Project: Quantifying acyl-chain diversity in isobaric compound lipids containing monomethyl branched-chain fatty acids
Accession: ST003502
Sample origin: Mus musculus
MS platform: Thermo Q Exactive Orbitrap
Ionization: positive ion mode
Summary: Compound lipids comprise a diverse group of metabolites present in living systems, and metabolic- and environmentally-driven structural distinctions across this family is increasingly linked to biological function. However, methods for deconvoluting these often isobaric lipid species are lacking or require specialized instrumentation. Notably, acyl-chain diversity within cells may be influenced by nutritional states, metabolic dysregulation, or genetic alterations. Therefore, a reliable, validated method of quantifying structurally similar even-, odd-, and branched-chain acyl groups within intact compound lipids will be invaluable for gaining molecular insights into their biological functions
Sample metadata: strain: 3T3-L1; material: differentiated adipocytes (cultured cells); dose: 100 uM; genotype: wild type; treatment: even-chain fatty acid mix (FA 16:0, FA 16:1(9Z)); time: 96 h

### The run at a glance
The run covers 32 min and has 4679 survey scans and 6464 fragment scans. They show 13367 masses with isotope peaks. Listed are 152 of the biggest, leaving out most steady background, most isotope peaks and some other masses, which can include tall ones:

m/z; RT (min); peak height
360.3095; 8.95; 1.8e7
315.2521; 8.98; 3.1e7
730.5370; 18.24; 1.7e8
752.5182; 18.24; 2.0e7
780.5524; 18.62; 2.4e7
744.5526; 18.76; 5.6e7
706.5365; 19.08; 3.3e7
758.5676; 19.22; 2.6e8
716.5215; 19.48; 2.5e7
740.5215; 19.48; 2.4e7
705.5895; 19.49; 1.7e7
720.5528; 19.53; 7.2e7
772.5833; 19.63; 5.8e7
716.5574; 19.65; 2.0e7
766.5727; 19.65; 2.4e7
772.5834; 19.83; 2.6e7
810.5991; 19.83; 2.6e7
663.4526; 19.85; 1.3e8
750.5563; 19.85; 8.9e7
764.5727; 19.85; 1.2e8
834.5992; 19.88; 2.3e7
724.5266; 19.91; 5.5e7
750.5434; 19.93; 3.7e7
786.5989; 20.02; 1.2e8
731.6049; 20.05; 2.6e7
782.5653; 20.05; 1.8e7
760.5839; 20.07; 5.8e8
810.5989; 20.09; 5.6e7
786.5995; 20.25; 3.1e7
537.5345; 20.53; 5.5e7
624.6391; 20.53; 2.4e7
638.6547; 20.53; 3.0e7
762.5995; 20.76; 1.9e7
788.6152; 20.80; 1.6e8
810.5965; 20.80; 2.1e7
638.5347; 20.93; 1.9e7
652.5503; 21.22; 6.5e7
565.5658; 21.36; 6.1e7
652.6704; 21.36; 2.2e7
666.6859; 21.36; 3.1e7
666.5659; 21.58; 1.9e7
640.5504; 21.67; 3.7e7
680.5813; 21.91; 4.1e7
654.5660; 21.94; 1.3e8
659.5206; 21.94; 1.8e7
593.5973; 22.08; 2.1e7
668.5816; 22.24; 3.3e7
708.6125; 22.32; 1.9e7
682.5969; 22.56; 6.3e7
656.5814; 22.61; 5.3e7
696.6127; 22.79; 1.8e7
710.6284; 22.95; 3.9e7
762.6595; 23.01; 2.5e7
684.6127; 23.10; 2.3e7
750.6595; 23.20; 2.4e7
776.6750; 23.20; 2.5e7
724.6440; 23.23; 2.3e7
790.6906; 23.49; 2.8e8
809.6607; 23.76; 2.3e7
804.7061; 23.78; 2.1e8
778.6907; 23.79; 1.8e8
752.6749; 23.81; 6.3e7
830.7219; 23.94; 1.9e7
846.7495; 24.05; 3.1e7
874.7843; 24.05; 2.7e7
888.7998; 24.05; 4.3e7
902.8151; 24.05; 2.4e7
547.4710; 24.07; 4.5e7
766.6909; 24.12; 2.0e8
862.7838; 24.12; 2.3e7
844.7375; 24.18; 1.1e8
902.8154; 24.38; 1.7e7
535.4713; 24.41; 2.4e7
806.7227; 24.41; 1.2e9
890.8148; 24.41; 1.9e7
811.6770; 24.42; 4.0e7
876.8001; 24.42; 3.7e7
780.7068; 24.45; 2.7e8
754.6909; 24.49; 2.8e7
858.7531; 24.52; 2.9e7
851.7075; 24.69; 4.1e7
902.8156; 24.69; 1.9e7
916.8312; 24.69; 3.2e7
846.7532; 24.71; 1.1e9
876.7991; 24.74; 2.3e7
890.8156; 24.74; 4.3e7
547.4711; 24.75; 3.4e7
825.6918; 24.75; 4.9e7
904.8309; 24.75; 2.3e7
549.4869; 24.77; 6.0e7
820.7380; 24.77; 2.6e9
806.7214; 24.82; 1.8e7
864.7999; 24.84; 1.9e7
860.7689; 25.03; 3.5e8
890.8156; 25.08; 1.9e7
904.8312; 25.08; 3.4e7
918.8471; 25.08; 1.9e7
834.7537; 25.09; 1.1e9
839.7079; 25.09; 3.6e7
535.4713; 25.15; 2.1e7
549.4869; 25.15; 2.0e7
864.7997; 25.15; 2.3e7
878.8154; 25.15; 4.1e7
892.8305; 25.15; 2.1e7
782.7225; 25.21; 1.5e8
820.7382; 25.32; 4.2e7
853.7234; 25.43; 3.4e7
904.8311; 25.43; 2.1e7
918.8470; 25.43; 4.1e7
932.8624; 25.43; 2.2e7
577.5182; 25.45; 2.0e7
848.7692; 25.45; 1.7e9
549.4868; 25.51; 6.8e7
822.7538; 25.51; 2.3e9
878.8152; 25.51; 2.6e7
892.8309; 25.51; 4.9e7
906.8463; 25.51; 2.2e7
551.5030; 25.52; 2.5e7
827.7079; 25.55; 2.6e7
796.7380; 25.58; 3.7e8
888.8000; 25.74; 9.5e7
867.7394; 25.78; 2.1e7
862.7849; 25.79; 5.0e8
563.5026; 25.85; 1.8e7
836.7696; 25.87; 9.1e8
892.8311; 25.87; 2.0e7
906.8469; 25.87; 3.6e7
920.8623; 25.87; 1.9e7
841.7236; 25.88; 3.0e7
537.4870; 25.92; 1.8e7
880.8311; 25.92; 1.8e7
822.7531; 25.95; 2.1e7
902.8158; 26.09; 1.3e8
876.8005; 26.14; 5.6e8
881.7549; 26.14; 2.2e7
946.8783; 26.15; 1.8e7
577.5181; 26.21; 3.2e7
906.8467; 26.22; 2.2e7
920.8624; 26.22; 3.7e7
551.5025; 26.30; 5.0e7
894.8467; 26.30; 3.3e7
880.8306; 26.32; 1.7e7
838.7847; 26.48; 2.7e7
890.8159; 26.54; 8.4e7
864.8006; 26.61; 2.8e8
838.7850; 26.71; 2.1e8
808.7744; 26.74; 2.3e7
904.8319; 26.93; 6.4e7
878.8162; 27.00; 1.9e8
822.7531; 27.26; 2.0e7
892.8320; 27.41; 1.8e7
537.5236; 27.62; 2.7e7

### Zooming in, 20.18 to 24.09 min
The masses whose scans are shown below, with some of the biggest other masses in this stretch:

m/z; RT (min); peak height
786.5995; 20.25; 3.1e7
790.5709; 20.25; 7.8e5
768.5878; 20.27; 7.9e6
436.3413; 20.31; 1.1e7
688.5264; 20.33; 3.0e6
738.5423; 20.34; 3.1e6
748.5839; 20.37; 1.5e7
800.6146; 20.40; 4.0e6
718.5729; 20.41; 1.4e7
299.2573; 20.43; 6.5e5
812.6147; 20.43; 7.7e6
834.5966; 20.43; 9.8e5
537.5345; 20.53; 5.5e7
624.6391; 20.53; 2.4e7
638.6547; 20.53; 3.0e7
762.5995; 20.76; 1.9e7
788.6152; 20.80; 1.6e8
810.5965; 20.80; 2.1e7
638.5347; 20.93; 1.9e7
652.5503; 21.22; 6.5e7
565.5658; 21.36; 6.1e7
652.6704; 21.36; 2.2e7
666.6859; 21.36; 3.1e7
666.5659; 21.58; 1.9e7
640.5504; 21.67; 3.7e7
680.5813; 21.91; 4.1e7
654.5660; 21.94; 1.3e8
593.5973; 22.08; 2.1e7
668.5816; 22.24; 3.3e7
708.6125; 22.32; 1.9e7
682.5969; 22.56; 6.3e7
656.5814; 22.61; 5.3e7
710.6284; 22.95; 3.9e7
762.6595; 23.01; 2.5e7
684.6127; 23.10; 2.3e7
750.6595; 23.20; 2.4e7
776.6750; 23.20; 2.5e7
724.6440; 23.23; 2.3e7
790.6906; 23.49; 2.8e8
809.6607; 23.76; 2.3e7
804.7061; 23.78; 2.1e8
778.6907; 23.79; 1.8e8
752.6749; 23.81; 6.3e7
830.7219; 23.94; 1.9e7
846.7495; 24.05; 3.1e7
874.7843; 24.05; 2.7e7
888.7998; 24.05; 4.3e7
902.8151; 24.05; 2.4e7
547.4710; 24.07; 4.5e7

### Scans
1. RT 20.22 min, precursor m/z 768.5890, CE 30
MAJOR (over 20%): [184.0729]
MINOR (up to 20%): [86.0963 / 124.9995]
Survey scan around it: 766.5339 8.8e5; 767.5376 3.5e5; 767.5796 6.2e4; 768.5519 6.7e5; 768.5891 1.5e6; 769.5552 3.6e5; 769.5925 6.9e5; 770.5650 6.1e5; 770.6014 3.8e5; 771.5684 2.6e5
ether phosphatidylcholine; PC O-36:4; C44H82NO7P; [M+H]+.
Peak assignments: 86.0963 C5H12N+; 184.0729 C5H15NO4P+

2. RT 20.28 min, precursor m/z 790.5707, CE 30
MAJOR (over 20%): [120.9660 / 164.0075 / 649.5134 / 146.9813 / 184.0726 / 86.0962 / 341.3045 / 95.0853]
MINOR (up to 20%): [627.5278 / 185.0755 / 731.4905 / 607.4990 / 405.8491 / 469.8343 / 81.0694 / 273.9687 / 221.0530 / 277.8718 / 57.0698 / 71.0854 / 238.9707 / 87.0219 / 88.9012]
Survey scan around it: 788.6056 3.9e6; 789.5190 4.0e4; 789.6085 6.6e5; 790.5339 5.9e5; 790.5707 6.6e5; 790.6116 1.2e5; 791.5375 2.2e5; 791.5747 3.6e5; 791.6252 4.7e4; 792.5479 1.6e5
Elutes with scan 1, and together they fit one molecule, C44H82NO7P, as [M+H]+ there and [M+Na]+ here. The ion is then C44H82NNaO7P+.
Peak assignments: 57.0698 C4H9+; 71.0854 C5H11+; 81.0694 C6H9+; 86.0962 C5H12N+; 95.0853 C7H11+; 146.9813 C2H5NaO4P+; 164.0075 C2H8NNaO4P+; 238.9707 C7H5NaO6P+; 341.3045 C21H41O3+

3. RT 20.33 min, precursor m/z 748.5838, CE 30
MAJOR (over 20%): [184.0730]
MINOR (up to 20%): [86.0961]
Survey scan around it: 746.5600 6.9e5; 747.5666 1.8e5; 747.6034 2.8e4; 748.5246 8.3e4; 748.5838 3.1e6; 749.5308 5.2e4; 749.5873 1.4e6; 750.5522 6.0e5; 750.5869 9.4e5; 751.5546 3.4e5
Level 3: PC 33:0 | C41H82NO8P | [M+H]+.
Peak assignments: 86.0961 C5H12N+; 184.0730 C5H15NO4P+

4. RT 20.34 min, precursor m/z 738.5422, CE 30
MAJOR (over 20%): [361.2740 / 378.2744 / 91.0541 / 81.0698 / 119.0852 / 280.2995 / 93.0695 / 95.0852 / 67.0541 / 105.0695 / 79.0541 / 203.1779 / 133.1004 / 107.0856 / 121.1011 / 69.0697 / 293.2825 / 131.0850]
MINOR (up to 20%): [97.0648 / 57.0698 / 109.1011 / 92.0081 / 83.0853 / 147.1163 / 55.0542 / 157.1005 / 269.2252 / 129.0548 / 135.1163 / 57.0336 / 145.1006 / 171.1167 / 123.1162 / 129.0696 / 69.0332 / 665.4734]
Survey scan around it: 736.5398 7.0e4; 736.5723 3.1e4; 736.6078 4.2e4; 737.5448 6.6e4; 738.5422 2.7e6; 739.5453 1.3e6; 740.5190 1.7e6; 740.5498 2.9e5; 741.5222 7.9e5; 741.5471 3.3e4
Ion formula C42H77NO7P+; adduct and structure open. (p = 1.00). Likely class: Glycerophospholipids.
Peak assignments: 55.0542 C4H7+; 57.0336 C3H5O+; 57.0698 C4H9+; 67.0541 C5H7+; 69.0332 C4H5O+; 69.0697 C5H9+; 79.0541 C6H7+; 81.0698 C6H9+; 83.0853 C6H11+; 91.0541 C7H7+; 93.0695 C7H9+; 95.0852 C7H11+; 97.0648 C6H9O+; 105.0695 C8H9+; 107.0856 C8H11+; 109.1011 C8H13+; 119.0852 C9H11+; 121.1011 C9H13+; 123.1162 C9H15+; 129.0548 C6H9O3+; 129.0696 C10H9+; 131.0850 C10H11+; 133.1004 C10H13+; 135.1163 C10H15+; 145.1006 C11H13+; 147.1163 C11H15+; 157.1005 C12H13+; 171.1167 C13H15+; 269.2252 C20H29+; 280.2995 C19H38N+; 293.2825 C20H37O+; 361.2740 C23H37O3+; 378.2744 C23H38O4+•

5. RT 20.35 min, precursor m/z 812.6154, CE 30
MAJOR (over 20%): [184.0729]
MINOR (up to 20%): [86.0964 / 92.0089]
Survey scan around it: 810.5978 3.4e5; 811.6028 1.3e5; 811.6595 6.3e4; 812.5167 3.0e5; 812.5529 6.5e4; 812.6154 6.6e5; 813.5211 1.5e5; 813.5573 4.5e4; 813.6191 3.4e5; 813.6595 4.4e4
[M+H]+ of PC 38:3, C46H86NO8P (rule-based lipid annotation).
Peak assignments: 86.0964 C5H12N+; 184.0729 C5H15NO4P+

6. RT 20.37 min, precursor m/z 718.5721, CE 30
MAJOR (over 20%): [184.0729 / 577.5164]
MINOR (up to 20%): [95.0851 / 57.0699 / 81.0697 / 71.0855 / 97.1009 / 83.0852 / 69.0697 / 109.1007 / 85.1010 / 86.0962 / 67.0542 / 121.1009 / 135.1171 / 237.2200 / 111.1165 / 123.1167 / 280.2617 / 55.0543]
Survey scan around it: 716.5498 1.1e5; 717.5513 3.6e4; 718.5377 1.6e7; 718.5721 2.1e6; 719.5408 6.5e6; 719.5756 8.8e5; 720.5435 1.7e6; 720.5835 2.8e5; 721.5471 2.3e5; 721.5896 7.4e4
Likely formula C40H80NO7P ([M+H]+, ion C40H81NO7P+). (p = 0.88) Likely class: Glycerophospholipids. A better scan would help confirm this. The spectrum may be mixed.
Peak assignments: 57.0699 C4H9+; 67.0542 C5H7+; 69.0697 C5H9+; 71.0855 C5H11+; 81.0697 C6H9+; 83.0852 C6H11+; 85.1010 C6H13+; 86.0962 C5H12N+; 95.0851 C7H11+; 97.1009 C7H13+; 109.1007 C8H13+; 111.1165 C8H15+; 121.1009 C9H13+; 123.1167 C9H15+; 135.1171 C10H15+; 184.0729 C5H15NO4P+; 237.2200 C16H29O+; 577.5164 C37H69O4+

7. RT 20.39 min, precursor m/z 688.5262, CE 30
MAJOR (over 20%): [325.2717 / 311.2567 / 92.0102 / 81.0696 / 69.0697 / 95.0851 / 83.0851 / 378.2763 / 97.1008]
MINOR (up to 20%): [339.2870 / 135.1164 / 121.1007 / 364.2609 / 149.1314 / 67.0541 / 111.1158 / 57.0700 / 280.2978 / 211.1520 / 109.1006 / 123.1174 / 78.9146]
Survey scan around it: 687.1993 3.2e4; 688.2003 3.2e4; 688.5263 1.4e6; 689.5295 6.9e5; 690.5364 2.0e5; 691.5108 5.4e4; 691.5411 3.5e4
Ion formula C38H75NO7P+; adduct and structure open. (p = 1.00). Likely class: Glycerophospholipids.
Peak assignments: 57.0700 C4H9+; 67.0541 C5H7+; 69.0697 C5H9+; 81.0696 C6H9+; 83.0851 C6H11+; 95.0851 C7H11+; 97.1008 C7H13+; 109.1006 C8H13+; 111.1158 C8H15+; 121.1007 C9H13+; 123.1174 C9H15+; 135.1164 C10H15+; 149.1314 C11H17+; 311.2567 C19H35O3+; 364.2609 C18H39NO4P+; 378.2763 C19H41NO4P+

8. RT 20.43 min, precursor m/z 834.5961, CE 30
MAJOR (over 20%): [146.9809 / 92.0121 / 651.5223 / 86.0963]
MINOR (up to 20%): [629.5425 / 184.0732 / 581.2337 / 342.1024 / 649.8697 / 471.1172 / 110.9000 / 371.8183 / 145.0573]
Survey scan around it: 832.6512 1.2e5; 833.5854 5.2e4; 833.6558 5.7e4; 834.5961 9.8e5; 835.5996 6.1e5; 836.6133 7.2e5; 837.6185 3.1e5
Elutes with scan 5, and the two masses fit one molecule, C46H86NO8P, as [M+H]+ there and [M+Na]+ here. That would make the ion C46H86NNaO8P+.
Peak assignments: 86.0963 C5H12N+; 146.9809 C2H5NaO4P+

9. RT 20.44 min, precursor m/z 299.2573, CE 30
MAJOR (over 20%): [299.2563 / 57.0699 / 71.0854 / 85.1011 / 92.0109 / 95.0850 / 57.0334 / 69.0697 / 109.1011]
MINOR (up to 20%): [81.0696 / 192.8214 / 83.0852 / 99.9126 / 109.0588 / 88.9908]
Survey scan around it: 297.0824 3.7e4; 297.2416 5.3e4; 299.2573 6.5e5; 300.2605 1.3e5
Ion formula C18H35O3+; adduct and structure open. (p = 1.00). Likely class: Glycerolipids.
Peak assignments: 57.0334 C3H5O+; 57.0699 C4H9+; 69.0697 C5H9+; 71.0854 C5H11+; 81.0696 C6H9+; 83.0852 C6H11+; 85.1011 C6H13+; 95.0850 C7H11+; 109.1011 C8H13+; 299.2563 precursor

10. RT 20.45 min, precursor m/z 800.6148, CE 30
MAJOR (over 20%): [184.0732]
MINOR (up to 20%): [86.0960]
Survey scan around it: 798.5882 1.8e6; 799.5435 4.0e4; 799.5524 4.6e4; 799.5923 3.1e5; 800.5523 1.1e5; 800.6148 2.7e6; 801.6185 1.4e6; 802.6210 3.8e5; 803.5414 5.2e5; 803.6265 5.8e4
Ion formula C45H87NO8P+; adduct and structure open. (p = 1.00). Likely class: Glycerophospholipids.
Peak assignments: 86.0960 C5H12N+; 184.0732 C5H15NO4P+

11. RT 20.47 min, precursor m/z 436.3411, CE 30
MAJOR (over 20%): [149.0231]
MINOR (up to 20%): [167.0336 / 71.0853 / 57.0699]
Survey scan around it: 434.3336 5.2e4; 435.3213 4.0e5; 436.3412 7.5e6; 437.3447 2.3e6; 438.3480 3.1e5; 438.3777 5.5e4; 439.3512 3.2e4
Likely formula C26H42O4 ([M+NH4]+, ion C26H46NO4+). (p = 0.93). Likely class: Benzene and substituted derivatives.
Possible structures for C26H42O4 [M+NH4]+ (probability): Dinonyl phthalate, CCCCCCCCCOC(=O)c1ccccc1C(=O)OCCCCCCCCC: 0.11; Octyl decyl phthalate, CCCCCCCCCCOC(=O)c1ccccc1C(=O)OCCCCCCCC: 0.05; 1-O-heptyl 2-O-undecyl benzene-1,2-dicarboxylate, CCCCCCCCCCCOC(=O)c1ccccc1C(=O)OCCCCCCC: 0.04; bis(2-ethylheptyl) benzene-1,2-dicarboxylate, CCCCCC(CC)COC(=O)c1ccccc1C(=O)OCC(CC)CCCCC: 0.03; other: 0.77
Peak assignments: 57.0699 C4H9+; 71.0853 C5H11+; 149.0231 C8H5O3+; 167.0336 C8H7O4+

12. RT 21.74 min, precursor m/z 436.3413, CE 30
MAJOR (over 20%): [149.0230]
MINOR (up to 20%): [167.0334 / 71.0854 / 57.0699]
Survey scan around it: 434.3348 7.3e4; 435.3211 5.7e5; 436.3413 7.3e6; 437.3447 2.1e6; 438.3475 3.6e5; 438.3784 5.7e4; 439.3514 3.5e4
Likely formula C26H42O4 ([M+NH4]+, ion C26H46NO4+). (p = 0.93). Likely class: Benzene and substituted derivatives.
Possible structures for C26H42O4 [M+NH4]+ (probability): Dinonyl phthalate, CCCCCCCCCOC(=O)c1ccccc1C(=O)OCCCCCCCCC: 0.11; Octyl decyl phthalate, CCCCCCCCCCOC(=O)c1ccccc1C(=O)OCCCCCCCC: 0.05; 1-O-heptyl 2-O-undecyl benzene-1,2-dicarboxylate, CCCCCCCCCCCOC(=O)c1ccccc1C(=O)OCCCCCCC: 0.04; bis(2-ethylheptyl) benzene-1,2-dicarboxylate, CCCCCC(CC)COC(=O)c1ccccc1C(=O)OCC(CC)CCCCC: 0.03; other: 0.77
Peak assignments: 57.0699 C4H9+; 71.0854 C5H11+; 149.0230 C8H5O3+; 167.0334 C8H7O4+

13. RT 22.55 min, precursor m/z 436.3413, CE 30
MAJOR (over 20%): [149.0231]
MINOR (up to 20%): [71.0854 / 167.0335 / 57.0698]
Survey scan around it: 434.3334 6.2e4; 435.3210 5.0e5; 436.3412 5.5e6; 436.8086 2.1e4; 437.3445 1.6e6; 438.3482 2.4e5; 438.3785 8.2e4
Likely formula C26H42O4 ([M+NH4]+, ion C26H46NO4+). (p = 0.93). Likely class: Benzene and substituted derivatives.
Possible structures for C26H42O4 [M+NH4]+ (probability): Dinonyl phthalate, CCCCCCCCCOC(=O)c1ccccc1C(=O)OCCCCCCCCC: 0.11; Octyl decyl phthalate, CCCCCCCCCCOC(=O)c1ccccc1C(=O)OCCCCCCCC: 0.05; 1-O-heptyl 2-O-undecyl benzene-1,2-dicarboxylate, CCCCCCCCCCCOC(=O)c1ccccc1C(=O)OCCCCCCC: 0.04; bis(2-ethylheptyl) benzene-1,2-dicarboxylate, CCCCCC(CC)COC(=O)c1ccccc1C(=O)OCC(CC)CCCCC: 0.03; other: 0.77
Peak assignments: 57.0698 C4H9+; 71.0854 C5H11+; 149.0231 C8H5O3+; 167.0335 C8H7O4+

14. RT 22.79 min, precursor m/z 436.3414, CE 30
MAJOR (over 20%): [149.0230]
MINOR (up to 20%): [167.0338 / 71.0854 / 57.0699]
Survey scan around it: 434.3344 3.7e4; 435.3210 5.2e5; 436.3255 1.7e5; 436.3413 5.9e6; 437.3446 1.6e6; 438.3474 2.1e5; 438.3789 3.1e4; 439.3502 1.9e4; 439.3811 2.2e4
Likely formula C26H42O4 ([M+NH4]+, ion C26H46NO4+). (p = 0.93). Likely class: Benzene and substituted derivatives.
Possible structures for C26H42O4 [M+NH4]+ (probability): Dinonyl phthalate, CCCCCCCCCOC(=O)c1ccccc1C(=O)OCCCCCCCCC: 0.11; Octyl decyl phthalate, CCCCCCCCCCOC(=O)c1ccccc1C(=O)OCCCCCCCC: 0.05; 1-O-heptyl 2-O-undecyl benzene-1,2-dicarboxylate, CCCCCCCCCCCOC(=O)c1ccccc1C(=O)OCCCCCCC: 0.04; bis(2-ethylheptyl) benzene-1,2-dicarboxylate, CCCCCC(CC)COC(=O)c1ccccc1C(=O)OCC(CC)CCCCC: 0.03; other: 0.77
Peak assignments: 57.0699 C4H9+; 71.0854 C5H11+; 149.0230 C8H5O3+; 167.0338 C8H7O4+

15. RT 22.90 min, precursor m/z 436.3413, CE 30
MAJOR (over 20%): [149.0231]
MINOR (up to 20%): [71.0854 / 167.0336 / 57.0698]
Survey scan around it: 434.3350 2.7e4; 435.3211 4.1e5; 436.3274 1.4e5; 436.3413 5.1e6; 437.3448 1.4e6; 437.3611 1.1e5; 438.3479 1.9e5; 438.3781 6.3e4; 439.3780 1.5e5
Likely formula C26H42O4 ([M+NH4]+, ion C26H46NO4+). (p = 0.93). Likely class: Benzene and substituted derivatives.
Possible structures for C26H42O4 [M+NH4]+ (probability): Dinonyl phthalate, CCCCCCCCCOC(=O)c1ccccc1C(=O)OCCCCCCCCC: 0.11; Octyl decyl phthalate, CCCCCCCCCCOC(=O)c1ccccc1C(=O)OCCCCCCCC: 0.05; 1-O-heptyl 2-O-undecyl benzene-1,2-dicarboxylate, CCCCCCCCCCCOC(=O)c1ccccc1C(=O)OCCCCCCC: 0.04; bis(2-ethylheptyl) benzene-1,2-dicarboxylate, CCCCCC(CC)COC(=O)c1ccccc1C(=O)OCC(CC)CCCCC: 0.03; other: 0.77
Peak assignments: 57.0698 C4H9+; 71.0854 C5H11+; 149.0231 C8H5O3+; 167.0336 C8H7O4+

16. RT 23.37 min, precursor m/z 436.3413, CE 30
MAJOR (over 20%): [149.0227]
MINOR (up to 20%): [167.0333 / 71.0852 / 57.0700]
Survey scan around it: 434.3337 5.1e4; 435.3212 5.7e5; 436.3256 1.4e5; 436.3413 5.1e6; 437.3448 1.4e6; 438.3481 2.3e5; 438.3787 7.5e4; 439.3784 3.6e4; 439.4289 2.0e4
Likely formula C26H42O4 ([M+NH4]+, ion C26H46NO4+). (p = 0.93). Likely class: Benzene and substituted derivatives.
Possible structures for C26H42O4 [M+NH4]+ (probability): Dinonyl phthalate, CCCCCCCCCOC(=O)c1ccccc1C(=O)OCCCCCCCCC: 0.11; Octyl decyl phthalate, CCCCCCCCCCOC(=O)c1ccccc1C(=O)OCCCCCCCC: 0.05; 1-O-heptyl 2-O-undecyl benzene-1,2-dicarboxylate, CCCCCCCCCCCOC(=O)c1ccccc1C(=O)OCCCCCCC: 0.04; bis(2-ethylheptyl) benzene-1,2-dicarboxylate, CCCCCC(CC)COC(=O)c1ccccc1C(=O)OCC(CC)CCCCC: 0.03; other: 0.77
Peak assignments: 57.0700 C4H9+; 71.0852 C5H11+; 149.0227 C8H5O3+; 167.0333 C8H7O4+

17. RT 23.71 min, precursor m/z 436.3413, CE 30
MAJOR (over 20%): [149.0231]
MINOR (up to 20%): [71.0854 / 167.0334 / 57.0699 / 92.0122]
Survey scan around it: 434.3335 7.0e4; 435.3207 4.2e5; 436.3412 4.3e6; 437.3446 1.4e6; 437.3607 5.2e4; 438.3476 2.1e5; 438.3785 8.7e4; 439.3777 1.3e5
Likely formula C26H42O4 ([M+NH4]+, ion C26H46NO4+). (p = 0.93). Likely class: Benzene and substituted derivatives.
Possible structures for C26H42O4 [M+NH4]+ (probability): Dinonyl phthalate, CCCCCCCCCOC(=O)c1ccccc1C(=O)OCCCCCCCCC: 0.11; Octyl decyl phthalate, CCCCCCCCCCOC(=O)c1ccccc1C(=O)OCCCCCCCC: 0.05; 1-O-heptyl 2-O-undecyl benzene-1,2-dicarboxylate, CCCCCCCCCCCOC(=O)c1ccccc1C(=O)OCCCCCCC: 0.04; bis(2-ethylheptyl) benzene-1,2-dicarboxylate, CCCCCC(CC)COC(=O)c1ccccc1C(=O)OCC(CC)CCCCC: 0.03; other: 0.77
Peak assignments: 57.0699 C4H9+; 71.0854 C5H11+; 149.0231 C8H5O3+; 167.0334 C8H7O4+

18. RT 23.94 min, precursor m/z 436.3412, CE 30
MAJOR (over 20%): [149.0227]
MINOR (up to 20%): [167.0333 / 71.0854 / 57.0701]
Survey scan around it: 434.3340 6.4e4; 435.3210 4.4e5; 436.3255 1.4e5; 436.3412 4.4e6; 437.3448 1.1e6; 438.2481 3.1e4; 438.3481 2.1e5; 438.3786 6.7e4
Likely formula C26H42O4 ([M+NH4]+, ion C26H46NO4+). (p = 0.93). Likely class: Benzene and substituted derivatives.
Possible structures for C26H42O4 [M+NH4]+ (probability): Dinonyl phthalate, CCCCCCCCCOC(=O)c1ccccc1C(=O)OCCCCCCCCC: 0.11; Octyl decyl phthalate, CCCCCCCCCCOC(=O)c1ccccc1C(=O)OCCCCCCCC: 0.05; 1-O-heptyl 2-O-undecyl benzene-1,2-dicarboxylate, CCCCCCCCCCCOC(=O)c1ccccc1C(=O)OCCCCCCC: 0.04; bis(2-ethylheptyl) benzene-1,2-dicarboxylate, CCCCCC(CC)COC(=O)c1ccccc1C(=O)OCC(CC)CCCCC: 0.03; other: 0.77
Peak assignments: 57.0701 C4H9+; 71.0854 C5H11+; 149.0227 C8H5O3+; 167.0333 C8H7O4+

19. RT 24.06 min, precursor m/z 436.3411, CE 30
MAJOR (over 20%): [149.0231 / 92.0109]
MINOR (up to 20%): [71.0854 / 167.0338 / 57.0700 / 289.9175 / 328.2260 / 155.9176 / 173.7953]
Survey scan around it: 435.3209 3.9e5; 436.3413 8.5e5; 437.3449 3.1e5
Likely formula C26H42O4 ([M+NH4]+, ion C26H46NO4+). (p = 0.89). Likely class: Benzene and substituted derivatives.
Possible structures for C26H42O4 [M+NH4]+ (probability): Dinonyl phthalate, CCCCCCCCCOC(=O)c1ccccc1C(=O)OCCCCCCCCC: 0.11; Octyl decyl phthalate, CCCCCCCCCCOC(=O)c1ccccc1C(=O)OCCCCCCCC: 0.05; 1-O-heptyl 2-O-undecyl benzene-1,2-dicarboxylate, CCCCCCCCCCCOC(=O)c1ccccc1C(=O)OCCCCCCC: 0.04; bis(2-ethylheptyl) benzene-1,2-dicarboxylate, CCCCCC(CC)COC(=O)c1ccccc1C(=O)OCC(CC)CCCCC: 0.03; other: 0.77
Peak assignments: 57.0700 C4H9+; 71.0854 C5H11+; 149.0231 C8H5O3+; 167.0338 C8H7O4+

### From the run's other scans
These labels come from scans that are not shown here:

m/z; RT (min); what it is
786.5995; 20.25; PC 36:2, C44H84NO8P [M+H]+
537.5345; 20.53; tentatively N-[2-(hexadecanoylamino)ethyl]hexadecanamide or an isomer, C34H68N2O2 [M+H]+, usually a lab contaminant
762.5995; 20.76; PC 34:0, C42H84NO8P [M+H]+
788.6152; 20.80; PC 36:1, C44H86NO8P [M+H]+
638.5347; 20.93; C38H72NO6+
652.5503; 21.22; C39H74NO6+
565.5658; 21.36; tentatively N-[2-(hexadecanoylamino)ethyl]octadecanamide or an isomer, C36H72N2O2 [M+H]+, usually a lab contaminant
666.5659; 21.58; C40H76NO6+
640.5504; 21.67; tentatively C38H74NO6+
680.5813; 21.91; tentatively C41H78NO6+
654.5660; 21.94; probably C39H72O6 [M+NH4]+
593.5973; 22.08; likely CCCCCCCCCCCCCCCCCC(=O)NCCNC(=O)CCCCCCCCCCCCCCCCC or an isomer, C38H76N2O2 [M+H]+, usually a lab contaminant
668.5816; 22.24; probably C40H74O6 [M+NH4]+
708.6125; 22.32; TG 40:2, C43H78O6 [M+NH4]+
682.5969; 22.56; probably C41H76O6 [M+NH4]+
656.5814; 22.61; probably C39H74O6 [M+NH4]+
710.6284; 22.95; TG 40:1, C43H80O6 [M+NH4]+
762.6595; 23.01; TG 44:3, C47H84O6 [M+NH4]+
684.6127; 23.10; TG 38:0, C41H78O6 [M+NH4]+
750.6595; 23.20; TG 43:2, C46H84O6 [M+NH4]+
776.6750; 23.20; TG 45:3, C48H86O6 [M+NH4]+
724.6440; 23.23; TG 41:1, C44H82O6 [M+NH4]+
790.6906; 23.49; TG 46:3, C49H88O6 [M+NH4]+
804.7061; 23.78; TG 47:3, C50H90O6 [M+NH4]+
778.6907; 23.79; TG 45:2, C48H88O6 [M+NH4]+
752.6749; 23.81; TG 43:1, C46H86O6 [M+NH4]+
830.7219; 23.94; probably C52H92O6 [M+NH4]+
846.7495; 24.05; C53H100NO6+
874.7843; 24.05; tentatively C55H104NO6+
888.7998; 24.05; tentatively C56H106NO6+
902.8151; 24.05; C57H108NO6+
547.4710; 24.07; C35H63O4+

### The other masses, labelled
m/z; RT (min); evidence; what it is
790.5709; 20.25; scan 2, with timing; probably [M+Na]+ of the molecule that gives 768.5878 (PC O-36:4)
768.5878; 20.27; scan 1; PC O-36:4, C44H82NO7P [M+H]+
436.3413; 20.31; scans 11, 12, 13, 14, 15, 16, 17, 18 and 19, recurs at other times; probably C26H42O4 [M+NH4]+ (perhaps background, or a peak's tail)
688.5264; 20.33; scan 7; C38H75NO7P+
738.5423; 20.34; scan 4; C42H77NO7P+
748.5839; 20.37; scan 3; PC 33:0, C41H82NO8P [M+H]+
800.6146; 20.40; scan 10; C45H87NO8P+
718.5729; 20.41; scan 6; probably C40H80NO7P [M+H]+ (the spectrum may be mixed)
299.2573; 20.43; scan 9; C18H35O3+
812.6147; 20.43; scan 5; PC 38:3, C46H86NO8P [M+H]+
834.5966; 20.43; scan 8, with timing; probably [M+Na]+ of the molecule that gives 812.6147 (PC 38:3)
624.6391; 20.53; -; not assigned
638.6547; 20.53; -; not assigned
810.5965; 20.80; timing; probably [M+Na]+ of the molecule that gives 788.6152 (PC 36:1)
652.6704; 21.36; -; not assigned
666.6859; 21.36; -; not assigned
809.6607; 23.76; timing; probably [M+Na]+ of the molecule that gives 804.7061 (TG 47:3)

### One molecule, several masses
- At 20.27 min, 2 masses probably come from one molecule, PC O-36:4 (C44H82NO7P): 768.5878 [M+H]+ and 790.5709 [M+Na]+.
- At 20.43 min, 2 masses probably come from one molecule, PC 38:3 (C46H86NO8P): 812.6147 [M+H]+ and 834.5966 [M+Na]+.
- At 20.80 min, 2 masses probably come from one molecule, PC 36:1 (C44H86NO8P): 788.6152 [M+H]+ and 810.5965 [M+Na]+.
- At 23.78 min, 2 masses probably come from one molecule, TG 47:3 (C50H90O6): 804.7061 [M+NH4]+ and 809.6607 [M+Na]+.